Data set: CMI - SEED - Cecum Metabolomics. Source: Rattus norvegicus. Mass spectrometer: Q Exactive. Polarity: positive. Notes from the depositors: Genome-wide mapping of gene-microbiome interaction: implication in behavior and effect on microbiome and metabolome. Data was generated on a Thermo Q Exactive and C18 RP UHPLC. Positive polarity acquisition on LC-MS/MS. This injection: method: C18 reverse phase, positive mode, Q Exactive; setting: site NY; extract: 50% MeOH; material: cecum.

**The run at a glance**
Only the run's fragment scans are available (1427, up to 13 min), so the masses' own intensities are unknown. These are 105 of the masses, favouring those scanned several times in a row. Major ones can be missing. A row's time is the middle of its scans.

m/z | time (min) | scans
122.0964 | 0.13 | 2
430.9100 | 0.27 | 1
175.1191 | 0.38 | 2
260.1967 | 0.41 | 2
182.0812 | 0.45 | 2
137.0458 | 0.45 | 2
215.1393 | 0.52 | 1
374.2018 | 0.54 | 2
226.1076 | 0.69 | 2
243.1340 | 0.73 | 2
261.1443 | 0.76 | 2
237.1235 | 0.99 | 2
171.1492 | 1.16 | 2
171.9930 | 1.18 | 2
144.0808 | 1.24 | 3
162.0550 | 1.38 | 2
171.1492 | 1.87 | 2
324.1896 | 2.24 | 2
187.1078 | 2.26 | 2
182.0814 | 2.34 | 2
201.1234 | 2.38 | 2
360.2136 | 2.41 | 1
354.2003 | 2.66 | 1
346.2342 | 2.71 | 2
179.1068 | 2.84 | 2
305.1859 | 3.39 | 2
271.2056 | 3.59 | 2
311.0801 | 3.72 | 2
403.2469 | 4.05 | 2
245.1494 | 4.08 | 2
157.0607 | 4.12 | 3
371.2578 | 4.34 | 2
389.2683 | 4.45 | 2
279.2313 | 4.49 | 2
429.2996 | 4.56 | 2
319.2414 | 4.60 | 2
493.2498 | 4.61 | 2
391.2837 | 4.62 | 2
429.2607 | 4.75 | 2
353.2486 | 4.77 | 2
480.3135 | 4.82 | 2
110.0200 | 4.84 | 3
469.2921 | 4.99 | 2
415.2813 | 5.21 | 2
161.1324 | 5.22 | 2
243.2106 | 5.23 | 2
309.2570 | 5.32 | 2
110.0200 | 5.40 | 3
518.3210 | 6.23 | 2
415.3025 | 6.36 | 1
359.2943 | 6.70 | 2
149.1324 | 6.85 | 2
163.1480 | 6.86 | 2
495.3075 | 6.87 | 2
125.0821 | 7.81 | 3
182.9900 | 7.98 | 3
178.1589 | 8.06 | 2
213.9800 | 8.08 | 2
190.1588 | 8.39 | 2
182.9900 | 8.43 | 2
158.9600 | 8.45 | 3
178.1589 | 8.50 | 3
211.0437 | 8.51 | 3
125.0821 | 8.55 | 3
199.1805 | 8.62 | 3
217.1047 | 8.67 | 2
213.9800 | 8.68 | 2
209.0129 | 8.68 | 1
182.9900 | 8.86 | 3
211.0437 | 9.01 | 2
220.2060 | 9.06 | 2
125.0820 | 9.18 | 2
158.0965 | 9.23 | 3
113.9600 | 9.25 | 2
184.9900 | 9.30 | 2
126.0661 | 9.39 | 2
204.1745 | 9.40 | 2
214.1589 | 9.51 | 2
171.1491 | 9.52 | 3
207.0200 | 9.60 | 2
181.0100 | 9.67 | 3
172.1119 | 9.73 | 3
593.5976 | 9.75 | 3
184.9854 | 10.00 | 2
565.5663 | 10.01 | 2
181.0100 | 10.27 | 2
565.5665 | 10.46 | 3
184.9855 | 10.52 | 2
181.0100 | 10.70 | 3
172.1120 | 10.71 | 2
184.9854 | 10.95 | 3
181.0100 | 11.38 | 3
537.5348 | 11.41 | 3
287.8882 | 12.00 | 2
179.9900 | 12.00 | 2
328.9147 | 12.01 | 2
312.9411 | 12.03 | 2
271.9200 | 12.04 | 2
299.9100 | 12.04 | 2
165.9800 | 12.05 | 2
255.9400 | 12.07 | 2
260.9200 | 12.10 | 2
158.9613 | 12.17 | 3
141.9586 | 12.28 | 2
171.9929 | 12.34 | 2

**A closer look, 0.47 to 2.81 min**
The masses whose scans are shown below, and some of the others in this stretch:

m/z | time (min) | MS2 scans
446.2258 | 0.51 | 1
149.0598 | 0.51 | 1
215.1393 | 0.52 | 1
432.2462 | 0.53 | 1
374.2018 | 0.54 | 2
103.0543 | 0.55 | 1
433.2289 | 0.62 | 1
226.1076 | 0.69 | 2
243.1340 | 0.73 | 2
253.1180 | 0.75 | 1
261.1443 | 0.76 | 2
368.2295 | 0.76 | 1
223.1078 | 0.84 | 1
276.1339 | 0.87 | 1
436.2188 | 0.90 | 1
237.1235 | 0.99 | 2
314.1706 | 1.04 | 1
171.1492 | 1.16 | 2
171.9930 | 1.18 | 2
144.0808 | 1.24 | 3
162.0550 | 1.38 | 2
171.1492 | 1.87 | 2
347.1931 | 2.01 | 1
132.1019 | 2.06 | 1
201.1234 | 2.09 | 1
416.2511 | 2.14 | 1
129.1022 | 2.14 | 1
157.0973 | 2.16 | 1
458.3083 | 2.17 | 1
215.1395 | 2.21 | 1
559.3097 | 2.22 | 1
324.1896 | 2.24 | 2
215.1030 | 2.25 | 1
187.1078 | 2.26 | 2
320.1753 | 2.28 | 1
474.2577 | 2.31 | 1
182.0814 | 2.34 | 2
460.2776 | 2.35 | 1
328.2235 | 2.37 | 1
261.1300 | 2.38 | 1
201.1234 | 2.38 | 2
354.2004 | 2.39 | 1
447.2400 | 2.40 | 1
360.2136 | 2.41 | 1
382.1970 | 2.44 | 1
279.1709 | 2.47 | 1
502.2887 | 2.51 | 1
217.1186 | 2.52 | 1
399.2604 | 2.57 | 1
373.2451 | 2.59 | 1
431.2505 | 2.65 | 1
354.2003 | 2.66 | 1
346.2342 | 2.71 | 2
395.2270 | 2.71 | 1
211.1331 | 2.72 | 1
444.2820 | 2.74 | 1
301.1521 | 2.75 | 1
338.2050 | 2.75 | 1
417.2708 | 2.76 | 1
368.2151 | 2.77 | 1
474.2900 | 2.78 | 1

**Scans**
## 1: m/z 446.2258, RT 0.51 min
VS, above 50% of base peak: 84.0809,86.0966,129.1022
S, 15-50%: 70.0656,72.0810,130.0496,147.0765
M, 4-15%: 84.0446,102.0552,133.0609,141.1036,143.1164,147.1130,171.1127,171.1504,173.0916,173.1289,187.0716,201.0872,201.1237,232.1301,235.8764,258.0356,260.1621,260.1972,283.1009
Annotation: Fragments with one fitting formula: 173.0916 C7H13N2O3+, 147.1130 C6H15N2O2+, 147.0765 C5H11N2O3+, 130.0496 C5H8NO3+, 129.1022 C6H13N2O+, 102.0552 C4H8NO2+, 86.0966 C5H12N+, 84.0809 C5H10N+, 84.0446 C4H6NO+, 72.0810 C4H10N+, 70.0656 C4H8N+.

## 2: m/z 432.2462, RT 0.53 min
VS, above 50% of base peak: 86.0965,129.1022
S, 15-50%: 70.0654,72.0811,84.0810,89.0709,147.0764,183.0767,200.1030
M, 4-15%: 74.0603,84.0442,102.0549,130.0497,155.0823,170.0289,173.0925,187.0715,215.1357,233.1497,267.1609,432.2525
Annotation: Likely formula C18H33N5O7 ([M+H]+, ion C18H34N5O7+). This scan alone may not settle the call. (p = 0.73).
Assigned peaks:
  70.0654 C4H8N+
  72.0811 C4H10N+
  74.0603 C3H8NO+
  84.0442 C4H6NO+
  84.0810 C5H10N+
  86.0965 C5H12N+
  89.0709 C3H9N2O+
  102.0549 C4H8NO2+
  129.1022 C6H13N2O+
  130.0497 C5H8NO3+
  147.0764 C5H11N2O3+
  155.0823 C7H11N2O2+
  170.0289 C3H8NO7+
  173.0925 C7H13N2O3+
  183.0767 C8H11N2O3+
  187.0715 C7H11N2O4+
  200.1030 C8H14N3O3+
  233.1497 C10H21N2O4+
  267.1609 C16H19N4+

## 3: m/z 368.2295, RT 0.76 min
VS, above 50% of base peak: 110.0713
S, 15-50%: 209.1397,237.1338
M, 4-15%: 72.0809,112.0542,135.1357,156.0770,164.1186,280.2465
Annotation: Likely formula C17H29N5O4 ([M+H]+, ion C17H30N5O4+). (p = 0.95).
Structure candidates for C17H29N5O4 [M+H]+, most likely first:
  CCC(C)C(NC(=O)C(NC(=O)C(N)Cc1cnc[nH]1)C(C)C)C(=O)O: 17%
  CC(C)CC(NC(=O)C(NC(=O)C(N)Cc1cnc[nH]1)C(C)C)C(=O)O: 6%
  none of these: 77%
Assigned peaks:
  72.0809 C4H10N+
  110.0713 C5H8N3+
  156.0770 C6H10N3O2+
  164.1186 C9H14N3+
  209.1397 C10H17N4O+
  237.1338 C11H17N4O2+

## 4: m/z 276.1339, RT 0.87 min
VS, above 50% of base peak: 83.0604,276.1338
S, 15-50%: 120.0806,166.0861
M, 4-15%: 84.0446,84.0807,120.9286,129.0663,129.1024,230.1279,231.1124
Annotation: [M+H-H2O]+ of C14H19N3O4; a weak lead is Gln-Phe, NC(=O)CCC(N)C(=O)NC(Cc1ccccc1)C(=O)O or something close to it. (p = 0.56). Class: Carboxylic acids and derivatives.
Assigned peaks:
  83.0604 C4H7N2+
  84.0446 C4H6NO+
  84.0807 C5H10N+
  120.0806 C8H10N+
  129.0663 C5H9N2O2+
  129.1024 C6H13N2O+
  166.0861 C9H12NO2+
  230.1279 C13H16N3O+ loss of CH2O2
  231.1124 C13H15N2O2+ loss of CH3NO
  276.1338 C14H18N3O3+ precursor

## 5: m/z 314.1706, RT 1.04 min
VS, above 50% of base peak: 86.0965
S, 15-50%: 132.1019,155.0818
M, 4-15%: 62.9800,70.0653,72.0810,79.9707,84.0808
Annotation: Likely formula C14H23N3O5 ([M+H]+, ion C14H24N3O5+). (p = 0.84).
Structure candidates for C14H23N3O5 [M+H]+, most likely first:
  CCC(C)C(NC(=O)C(C)NC(=O)C1CCC(=O)N1)C(=O)O (in silico): 8%
  CC(C)CC(NC(=O)C(C)NC(=O)C1CCC(=O)N1)C(=O)O (in silico): 3%
  none of these: 89%
Assigned peaks:
  70.0653 C4H8N+
  72.0810 C4H10N+
  84.0808 C5H10N+
  86.0965 C5H12N+
  132.1019 C6H14NO2+
  155.0818 C7H11N2O2+

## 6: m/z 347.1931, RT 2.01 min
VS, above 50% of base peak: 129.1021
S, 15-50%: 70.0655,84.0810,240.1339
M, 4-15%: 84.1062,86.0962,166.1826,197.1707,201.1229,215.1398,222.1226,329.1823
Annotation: [M+H]+ of C14H26N4O6; a weak lead is Glu-Lys-Ala, CC(NC(=O)C(CCCCN)NC(=O)C(N)CCC(=O)O)C(=O)O or something close to it. (p = 0.60).
Assigned peaks:
  70.0655 C4H8N+
  84.0810 C5H10N+
  86.0962 C5H12N+
  129.1021 C6H13N2O+
  201.1229 C9H17N2O3+
  215.1398 C10H19N2O3+
  222.1226 C11H16N3O2+
  240.1339 C11H18N3O3+
  329.1823 C14H25N4O5+ loss of H2O

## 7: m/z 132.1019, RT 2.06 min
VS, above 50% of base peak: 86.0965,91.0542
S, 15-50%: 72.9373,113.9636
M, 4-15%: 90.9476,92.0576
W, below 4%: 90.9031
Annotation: The ion is C6H14NO2+. May be an in-source fragment. Much of the strong signal is not assigned to this ion.

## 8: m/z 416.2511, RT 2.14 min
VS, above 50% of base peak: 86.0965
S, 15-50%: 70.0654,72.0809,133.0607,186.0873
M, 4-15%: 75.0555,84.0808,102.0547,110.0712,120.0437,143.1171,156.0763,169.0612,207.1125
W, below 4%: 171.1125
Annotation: Likely formula C18H33N5O6 ([M+H]+, ion C18H34N5O6+). (p = 0.93).
Assigned peaks:
  70.0654 C4H8N+
  72.0809 C4H10N+
  75.0555 C2H7N2O+
  84.0808 C5H10N+
  86.0965 C5H12N+
  102.0547 C4H8NO2+
  110.0712 C5H8N3+
  120.0437 C7H6NO+
  133.0607 C4H9N2O3+
  143.1171 C7H15N2O+
  156.0763 C6H10N3O2+
  169.0612 C7H9N2O3+
  186.0873 C7H12N3O3+
  207.1125 C11H15N2O2+

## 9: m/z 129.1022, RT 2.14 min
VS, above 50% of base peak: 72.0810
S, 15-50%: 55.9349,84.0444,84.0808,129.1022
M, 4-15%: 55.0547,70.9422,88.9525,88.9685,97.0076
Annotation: The ion is C6H13N2O+. (p = 0.99).
Assigned peaks:
  55.0547 C4H7+ loss of C2H6N2O
  72.0810 C4H10N+ loss of C2H3NO
  84.0444 C4H6NO+ loss of C2H7N
  84.0808 C5H10N+ loss of CH3NO
  129.1022 C6H13N2O+ precursor

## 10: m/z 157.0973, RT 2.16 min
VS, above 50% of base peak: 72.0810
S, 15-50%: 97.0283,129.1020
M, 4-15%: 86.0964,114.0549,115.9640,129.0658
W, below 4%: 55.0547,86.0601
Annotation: The ion is C7H13N2O2+. (p = 1.00).
Assigned peaks:
  72.0810 C4H10N+ loss of C3H3NO2
  86.0964 C5H12N+ loss of C2HNO2
  97.0283 C5H5O2+ loss of C2H8N2
  114.0549 C5H8NO2+ loss of C2H5N
  129.0658 C5H9N2O2+ loss of C2H4
  129.1020 C6H13N2O+ loss of CO

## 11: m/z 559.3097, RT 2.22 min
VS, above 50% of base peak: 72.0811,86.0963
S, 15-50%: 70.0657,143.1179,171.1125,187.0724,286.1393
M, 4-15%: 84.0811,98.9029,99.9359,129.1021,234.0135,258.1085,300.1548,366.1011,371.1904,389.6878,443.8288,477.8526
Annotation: Likely formula C24H42N6O9 ([M+H]+, ion C24H43N6O9+). (p = 0.89).
Assigned peaks:
  70.0657 C4H8N+
  72.0811 C4H10N+
  84.0811 C5H10N+
  86.0963 C5H12N+
  129.1021 C6H13N2O+
  143.1179 C7H15N2O+
  171.1125 C8H15N2O2+
  187.0724 C8H7N6+
  258.1085 C10H16N3O5+
  286.1393 C12H20N3O5+
  300.1548 C13H22N3O5+

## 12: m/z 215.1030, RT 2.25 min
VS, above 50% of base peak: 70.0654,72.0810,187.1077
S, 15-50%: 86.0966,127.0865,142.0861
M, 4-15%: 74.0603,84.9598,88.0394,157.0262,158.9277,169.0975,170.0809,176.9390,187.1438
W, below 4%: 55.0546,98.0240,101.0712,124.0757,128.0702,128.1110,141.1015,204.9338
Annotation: The ion is C9H15N2O4+. (p = 0.99). Class: Carboxylic acids and derivatives.
Assigned peaks:
  70.0654 C4H8N+
  72.0810 C4H10N+
  74.0603 C3H8NO+
  86.0966 C5H12N+
  88.0394 C3H6NO2+
  127.0865 C6H11N2O+ loss of C3H4O3
  142.0861 C7H12NO2+ loss of C2H3NO2
  169.0975 C8H13N2O2+ loss of CH2O2
  170.0809 C8H12NO3+ loss of CH3NO
  187.1077 C8H15N2O3+ loss of CO

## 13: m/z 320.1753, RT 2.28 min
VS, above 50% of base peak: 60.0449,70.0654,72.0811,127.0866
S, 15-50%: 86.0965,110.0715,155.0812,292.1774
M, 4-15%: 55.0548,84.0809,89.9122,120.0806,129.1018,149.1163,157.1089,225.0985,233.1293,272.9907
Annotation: Best formula C20H21N3O as [M+H]+; not identified further.
Assigned peaks:
  55.0548 C4H7+
  60.0449 C2H6NO+
  70.0654 C4H8N+
  72.0811 C4H10N+
  84.0809 C5H10N+
  86.0965 C5H12N+
  110.0715 C5H8N3+
  120.0806 C8H10N+
  127.0866 C6H11N2O+
  129.1018 C6H13N2O+

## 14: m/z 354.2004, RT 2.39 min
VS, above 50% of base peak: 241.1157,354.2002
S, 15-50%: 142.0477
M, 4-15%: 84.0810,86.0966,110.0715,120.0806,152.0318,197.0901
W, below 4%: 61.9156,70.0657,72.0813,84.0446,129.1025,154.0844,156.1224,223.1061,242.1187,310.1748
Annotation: Likely formula C15H29N3O5 ([M+Na]+, ion C15H29N3NaO5+). (p = 0.91). Class: Polypeptides.
Structure candidates for C15H29N3O5 [M+Na]+, most likely first:
  Val-Thr-Ile, CCC(C)C(NC(=O)C(NC(=O)C(N)C(C)C)C(C)O)C(=O)O: 11%
  Val-Thr-Leu, CC(C)CC(NC(=O)C(NC(=O)C(N)C(C)C)C(C)O)C(=O)O: 3%
  none of these: 86%
Assigned peaks:
  72.0813 C4H10N+
  84.0446 C4H6NO+
  84.0810 C5H10N+
  86.0966 C5H12N+
  110.0715 C5H8N3+
  120.0806 C8H10N+
  129.1025 C6H13N2O+
  142.0477 C4H9NNaO3+
  152.0318 C5H7NNaO3+
  154.0844 C6H13NNaO2+
  197.0901 C7H14N2NaO3+
  223.1061 C9H16N2NaO3+
  241.1157 C9H18N2NaO4+
  354.2002 C15H29N3NaO5+ precursor

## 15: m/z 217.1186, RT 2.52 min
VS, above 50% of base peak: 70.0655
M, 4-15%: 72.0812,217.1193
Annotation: Likely formula C9H16N2O4 ([M+H]+, ion C9H17N2O4+). (p = 0.77). Class: Carboxylic acids and derivatives.
Structure candidates for C9H16N2O4 [M+H]+, most likely first:
  2,5-Bis(acetylamino)pentanoic acid, CC(=O)NCCCC(NC(C)=O)C(=O)O: 27%
  prolylthreonine, CC(O)C(NC(=O)C1CCCN1)C(=O)O: 3%
  none of these: 70%
Assigned peaks:
  70.0655 C4H8N+
  72.0812 C4H10N+
  217.1193 C9H17N2O4+ precursor

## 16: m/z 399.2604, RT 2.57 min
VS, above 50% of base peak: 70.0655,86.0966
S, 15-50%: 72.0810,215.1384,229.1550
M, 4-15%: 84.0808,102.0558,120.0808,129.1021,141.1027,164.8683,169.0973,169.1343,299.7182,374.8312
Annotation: [M+H]+ of C19H34N4O5; a weak lead is CCC(C)C(NC(=O)C1CCCN1C(=O)C(NC(=O)C(C)N)C(C)C)C(=O)O or something close to it. (p = 0.52).
Structure candidates for C19H34N4O5 [M+H]+, most likely first:
  CCC(C)C(NC(=O)C1CCCN1C(=O)C(NC(=O)C(C)N)C(C)C)C(=O)O: 12%
  CCC(C)C(NC(=O)C1CCCN1C(=O)C(C)NC(=O)C(N)C(C)C)C(=O)O (in silico): 4%
  none of these: 84%
Assigned peaks:
  70.0655 C4H8N+
  72.0810 C4H10N+
  84.0808 C5H10N+
  86.0966 C5H12N+
  102.0558 C4H8NO2+
  120.0808 C8H10N+
  129.1021 C6H13N2O+
  141.1027 C7H13N2O+
  169.0973 C8H13N2O2+
  169.1343 C9H17N2O+
  215.1384 C10H19N2O3+
  229.1550 C11H21N2O3+

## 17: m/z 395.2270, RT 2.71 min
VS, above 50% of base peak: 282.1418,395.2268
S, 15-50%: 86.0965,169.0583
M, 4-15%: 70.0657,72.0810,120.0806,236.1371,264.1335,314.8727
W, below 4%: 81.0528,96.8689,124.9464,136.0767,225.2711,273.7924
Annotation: Likely formula C17H32N4O5 ([M+Na]+, ion C17H32N4NaO5+). (p = 0.97).
Assigned peaks:
  70.0657 C4H8N+
  72.0810 C4H10N+
  86.0965 C5H12N+
  120.0806 C8H10N+
  169.0583 C5H10N2NaO3+
  236.1371 C10H19N3NaO2+
  282.1418 C11H21N3NaO4+
  395.2268 C17H32N4NaO5+ precursor

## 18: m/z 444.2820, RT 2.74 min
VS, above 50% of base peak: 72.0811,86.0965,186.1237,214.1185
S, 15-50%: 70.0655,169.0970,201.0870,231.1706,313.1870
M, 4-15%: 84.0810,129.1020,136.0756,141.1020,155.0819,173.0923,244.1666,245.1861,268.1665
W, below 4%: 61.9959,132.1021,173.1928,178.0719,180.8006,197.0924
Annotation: Likely formula C20H37N5O6 ([M+H]+, ion C20H38N5O6+). (p = 0.98).
Assigned peaks:
  70.0655 C4H8N+
  72.0811 C4H10N+
  84.0810 C5H10N+
  86.0965 C5H12N+
  129.1020 C6H13N2O+
  136.0756 C8H10NO+
  141.1020 C7H13N2O+
  155.0819 C7H11N2O2+
  169.0970 C8H13N2O2+
  173.0923 C7H13N2O3+
  186.1237 C8H16N3O2+
  201.0870 C8H13N2O4+
  214.1185 C9H16N3O3+
  231.1706 C11H23N2O3+
  245.1861 C12H25N2O3+
  313.1870 C14H25N4O4+

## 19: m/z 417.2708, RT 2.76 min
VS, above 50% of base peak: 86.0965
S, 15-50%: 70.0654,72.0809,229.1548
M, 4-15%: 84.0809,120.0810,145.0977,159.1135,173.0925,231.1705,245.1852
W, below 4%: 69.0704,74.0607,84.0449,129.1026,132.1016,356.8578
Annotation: Likely formula C19H36N4O6 ([M+H]+, ion C19H37N4O6+). (p = 0.95). Class: Polypeptides.
Structure candidates for C19H36N4O6 [M+H]+, most likely first:
  CCC(C)C(NC(=O)C(CC(C)C)NC(=O)C(NC(=O)C(C)N)C(C)O)C(=O)O (in silico): 7%
  CCC(C)C(NC(=O)C(NC(=O)C(C)N)C(C)O)C(=O)NC(CC(C)C)C(=O)O (in silico): 4%
  CCC(C)C(NC(=O)C(NC(=O)C(NC(=O)C(C)N)C(C)O)C(C)CC)C(=O)O (in silico): 3%
  none of these: 86%
Assigned peaks:
  70.0654 C4H8N+
  72.0809 C4H10N+
  84.0809 C5H10N+
  86.0965 C5H12N+
  120.0810 C8H10N+
  145.0977 C6H13N2O2+
  159.1135 C7H15N2O2+
  173.0925 C7H13N2O3+
  229.1548 C11H21N2O3+
  231.1705 C11H23N2O3+
  245.1852 C12H25N2O3+

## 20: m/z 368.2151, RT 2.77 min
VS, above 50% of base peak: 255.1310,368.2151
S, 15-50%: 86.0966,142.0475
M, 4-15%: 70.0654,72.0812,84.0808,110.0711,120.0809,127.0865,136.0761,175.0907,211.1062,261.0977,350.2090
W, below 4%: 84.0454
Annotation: Likely formula C16H31N3O5 ([M+Na]+, ion C16H31N3NaO5+). (p = 0.97).
Assigned peaks:
  70.0654 C4H8N+
  72.0812 C4H10N+
  84.0454 C4H6NO+
  84.0808 C5H10N+
  86.0966 C5H12N+
  110.0711 C5H8N3+
  120.0809 C8H10N+
  127.0865 C6H11N2O+
  136.0761 C8H10NO+
  142.0475 C4H9NNaO3+
  211.1062 C8H16N2NaO3+
  255.1310 C10H20N2NaO4+
  368.2151 C16H31N3NaO5+ precursor

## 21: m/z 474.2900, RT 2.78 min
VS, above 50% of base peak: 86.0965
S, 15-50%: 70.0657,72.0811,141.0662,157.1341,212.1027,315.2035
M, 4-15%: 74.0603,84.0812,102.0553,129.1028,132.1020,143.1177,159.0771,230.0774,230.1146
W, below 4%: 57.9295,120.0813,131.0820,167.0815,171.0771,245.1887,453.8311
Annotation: Likely formula C21H39N5O7 ([M+H]+, ion C21H40N5O7+). (p = 0.93).
Assigned peaks:
  70.0657 C4H8N+
  72.0811 C4H10N+
  74.0603 C3H8NO+
  84.0812 C5H10N+
  86.0965 C5H12N+
  102.0553 C4H8NO2+
  129.1028 C6H13N2O+
  132.1020 C6H14NO2+
  141.0662 C6H9N2O2+
  143.1177 C7H15N2O+
  157.1341 C8H17N2O+
  159.0771 C6H11N2O3+
  212.1027 C9H14N3O3+
  230.0774 C8H12N3O5+
  315.2035 C14H27N4O4+

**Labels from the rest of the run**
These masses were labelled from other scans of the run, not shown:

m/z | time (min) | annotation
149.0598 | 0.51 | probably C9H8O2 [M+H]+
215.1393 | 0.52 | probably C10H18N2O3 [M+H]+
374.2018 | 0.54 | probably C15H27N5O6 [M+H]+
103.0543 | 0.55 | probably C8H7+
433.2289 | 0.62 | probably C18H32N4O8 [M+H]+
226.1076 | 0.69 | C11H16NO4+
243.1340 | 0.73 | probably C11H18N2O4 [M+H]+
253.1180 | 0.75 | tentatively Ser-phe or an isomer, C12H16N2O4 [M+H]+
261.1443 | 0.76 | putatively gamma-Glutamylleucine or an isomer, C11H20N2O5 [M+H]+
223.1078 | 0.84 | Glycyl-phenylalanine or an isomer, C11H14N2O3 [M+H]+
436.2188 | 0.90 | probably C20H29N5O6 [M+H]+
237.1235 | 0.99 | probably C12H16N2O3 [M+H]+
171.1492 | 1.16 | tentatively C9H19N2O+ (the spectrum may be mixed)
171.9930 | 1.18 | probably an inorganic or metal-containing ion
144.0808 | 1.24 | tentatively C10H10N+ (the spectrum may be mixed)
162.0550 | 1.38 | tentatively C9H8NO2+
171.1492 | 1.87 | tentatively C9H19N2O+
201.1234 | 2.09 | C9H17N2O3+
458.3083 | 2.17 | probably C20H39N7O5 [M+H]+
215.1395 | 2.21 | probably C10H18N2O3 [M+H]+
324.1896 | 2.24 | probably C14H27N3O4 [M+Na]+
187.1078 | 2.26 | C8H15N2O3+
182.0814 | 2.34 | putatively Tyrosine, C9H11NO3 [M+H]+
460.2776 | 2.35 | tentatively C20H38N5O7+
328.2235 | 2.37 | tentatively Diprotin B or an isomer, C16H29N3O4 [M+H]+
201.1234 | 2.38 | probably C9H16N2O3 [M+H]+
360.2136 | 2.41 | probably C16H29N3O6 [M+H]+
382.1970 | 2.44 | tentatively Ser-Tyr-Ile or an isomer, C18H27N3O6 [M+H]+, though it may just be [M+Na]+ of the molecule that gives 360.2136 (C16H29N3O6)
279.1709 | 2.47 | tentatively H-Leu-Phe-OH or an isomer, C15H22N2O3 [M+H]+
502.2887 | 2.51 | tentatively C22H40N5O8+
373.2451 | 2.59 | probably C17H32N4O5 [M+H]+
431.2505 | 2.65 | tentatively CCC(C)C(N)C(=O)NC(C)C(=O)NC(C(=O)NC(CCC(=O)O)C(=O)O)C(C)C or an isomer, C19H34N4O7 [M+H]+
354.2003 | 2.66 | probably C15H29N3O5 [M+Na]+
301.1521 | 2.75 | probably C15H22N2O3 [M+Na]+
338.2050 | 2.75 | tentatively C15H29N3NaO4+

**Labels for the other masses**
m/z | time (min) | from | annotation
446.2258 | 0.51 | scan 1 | unknown
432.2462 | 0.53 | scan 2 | probably C18H33N5O7 [M+H]+
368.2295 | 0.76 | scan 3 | probably C17H29N5O4 [M+H]+
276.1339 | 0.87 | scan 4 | tentatively Gln-Phe or an isomer, C14H19N3O4 [M+H-H2O]+
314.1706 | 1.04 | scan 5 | probably C14H23N3O5 [M+H]+
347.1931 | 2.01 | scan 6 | tentatively Glu-Lys-Ala or an isomer, C14H26N4O6 [M+H]+
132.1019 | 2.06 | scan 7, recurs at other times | probably C6H14NO2+ (the spectrum may be mixed) (perhaps background, or a peak's tail)
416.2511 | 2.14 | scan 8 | probably C18H33N5O6 [M+H]+
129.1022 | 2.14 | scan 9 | C6H13N2O+
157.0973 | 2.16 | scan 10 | C7H13N2O2+
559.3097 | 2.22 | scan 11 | probably C24H42N6O9 [M+H]+
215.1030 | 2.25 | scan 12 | C9H15N2O4+
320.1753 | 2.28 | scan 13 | probably C20H21N3O [M+H]+
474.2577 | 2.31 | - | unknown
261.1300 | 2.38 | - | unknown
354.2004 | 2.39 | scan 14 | probably C15H29N3O5 [M+Na]+
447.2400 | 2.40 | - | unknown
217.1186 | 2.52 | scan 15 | probably C9H16N2O4 [M+H]+
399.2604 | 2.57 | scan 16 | tentatively CCC(C)C(NC(=O)C1CCCN1C(=O)C(NC(=O)C(C)N)C(C)C)C(=O)O or an isomer, C19H34N4O5 [M+H]+
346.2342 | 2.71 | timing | probably [M+H]+ of the molecule that gives 368.2151 (C16H31N3O5)
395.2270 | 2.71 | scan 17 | probably C17H32N4O5 [M+Na]+
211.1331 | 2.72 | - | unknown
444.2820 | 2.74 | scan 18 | probably C20H37N5O6 [M+H]+
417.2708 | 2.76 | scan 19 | probably C19H36N4O6 [M+H]+
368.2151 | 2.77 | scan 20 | probably C16H31N3O5 [M+Na]+
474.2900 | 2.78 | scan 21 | probably C21H39N5O7 [M+H]+

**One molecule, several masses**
- At 2.77 min, 2 masses probably come from one molecule, C16H31N3O5: 368.2151 [M+Na]+ and 346.2342 [M+H]+.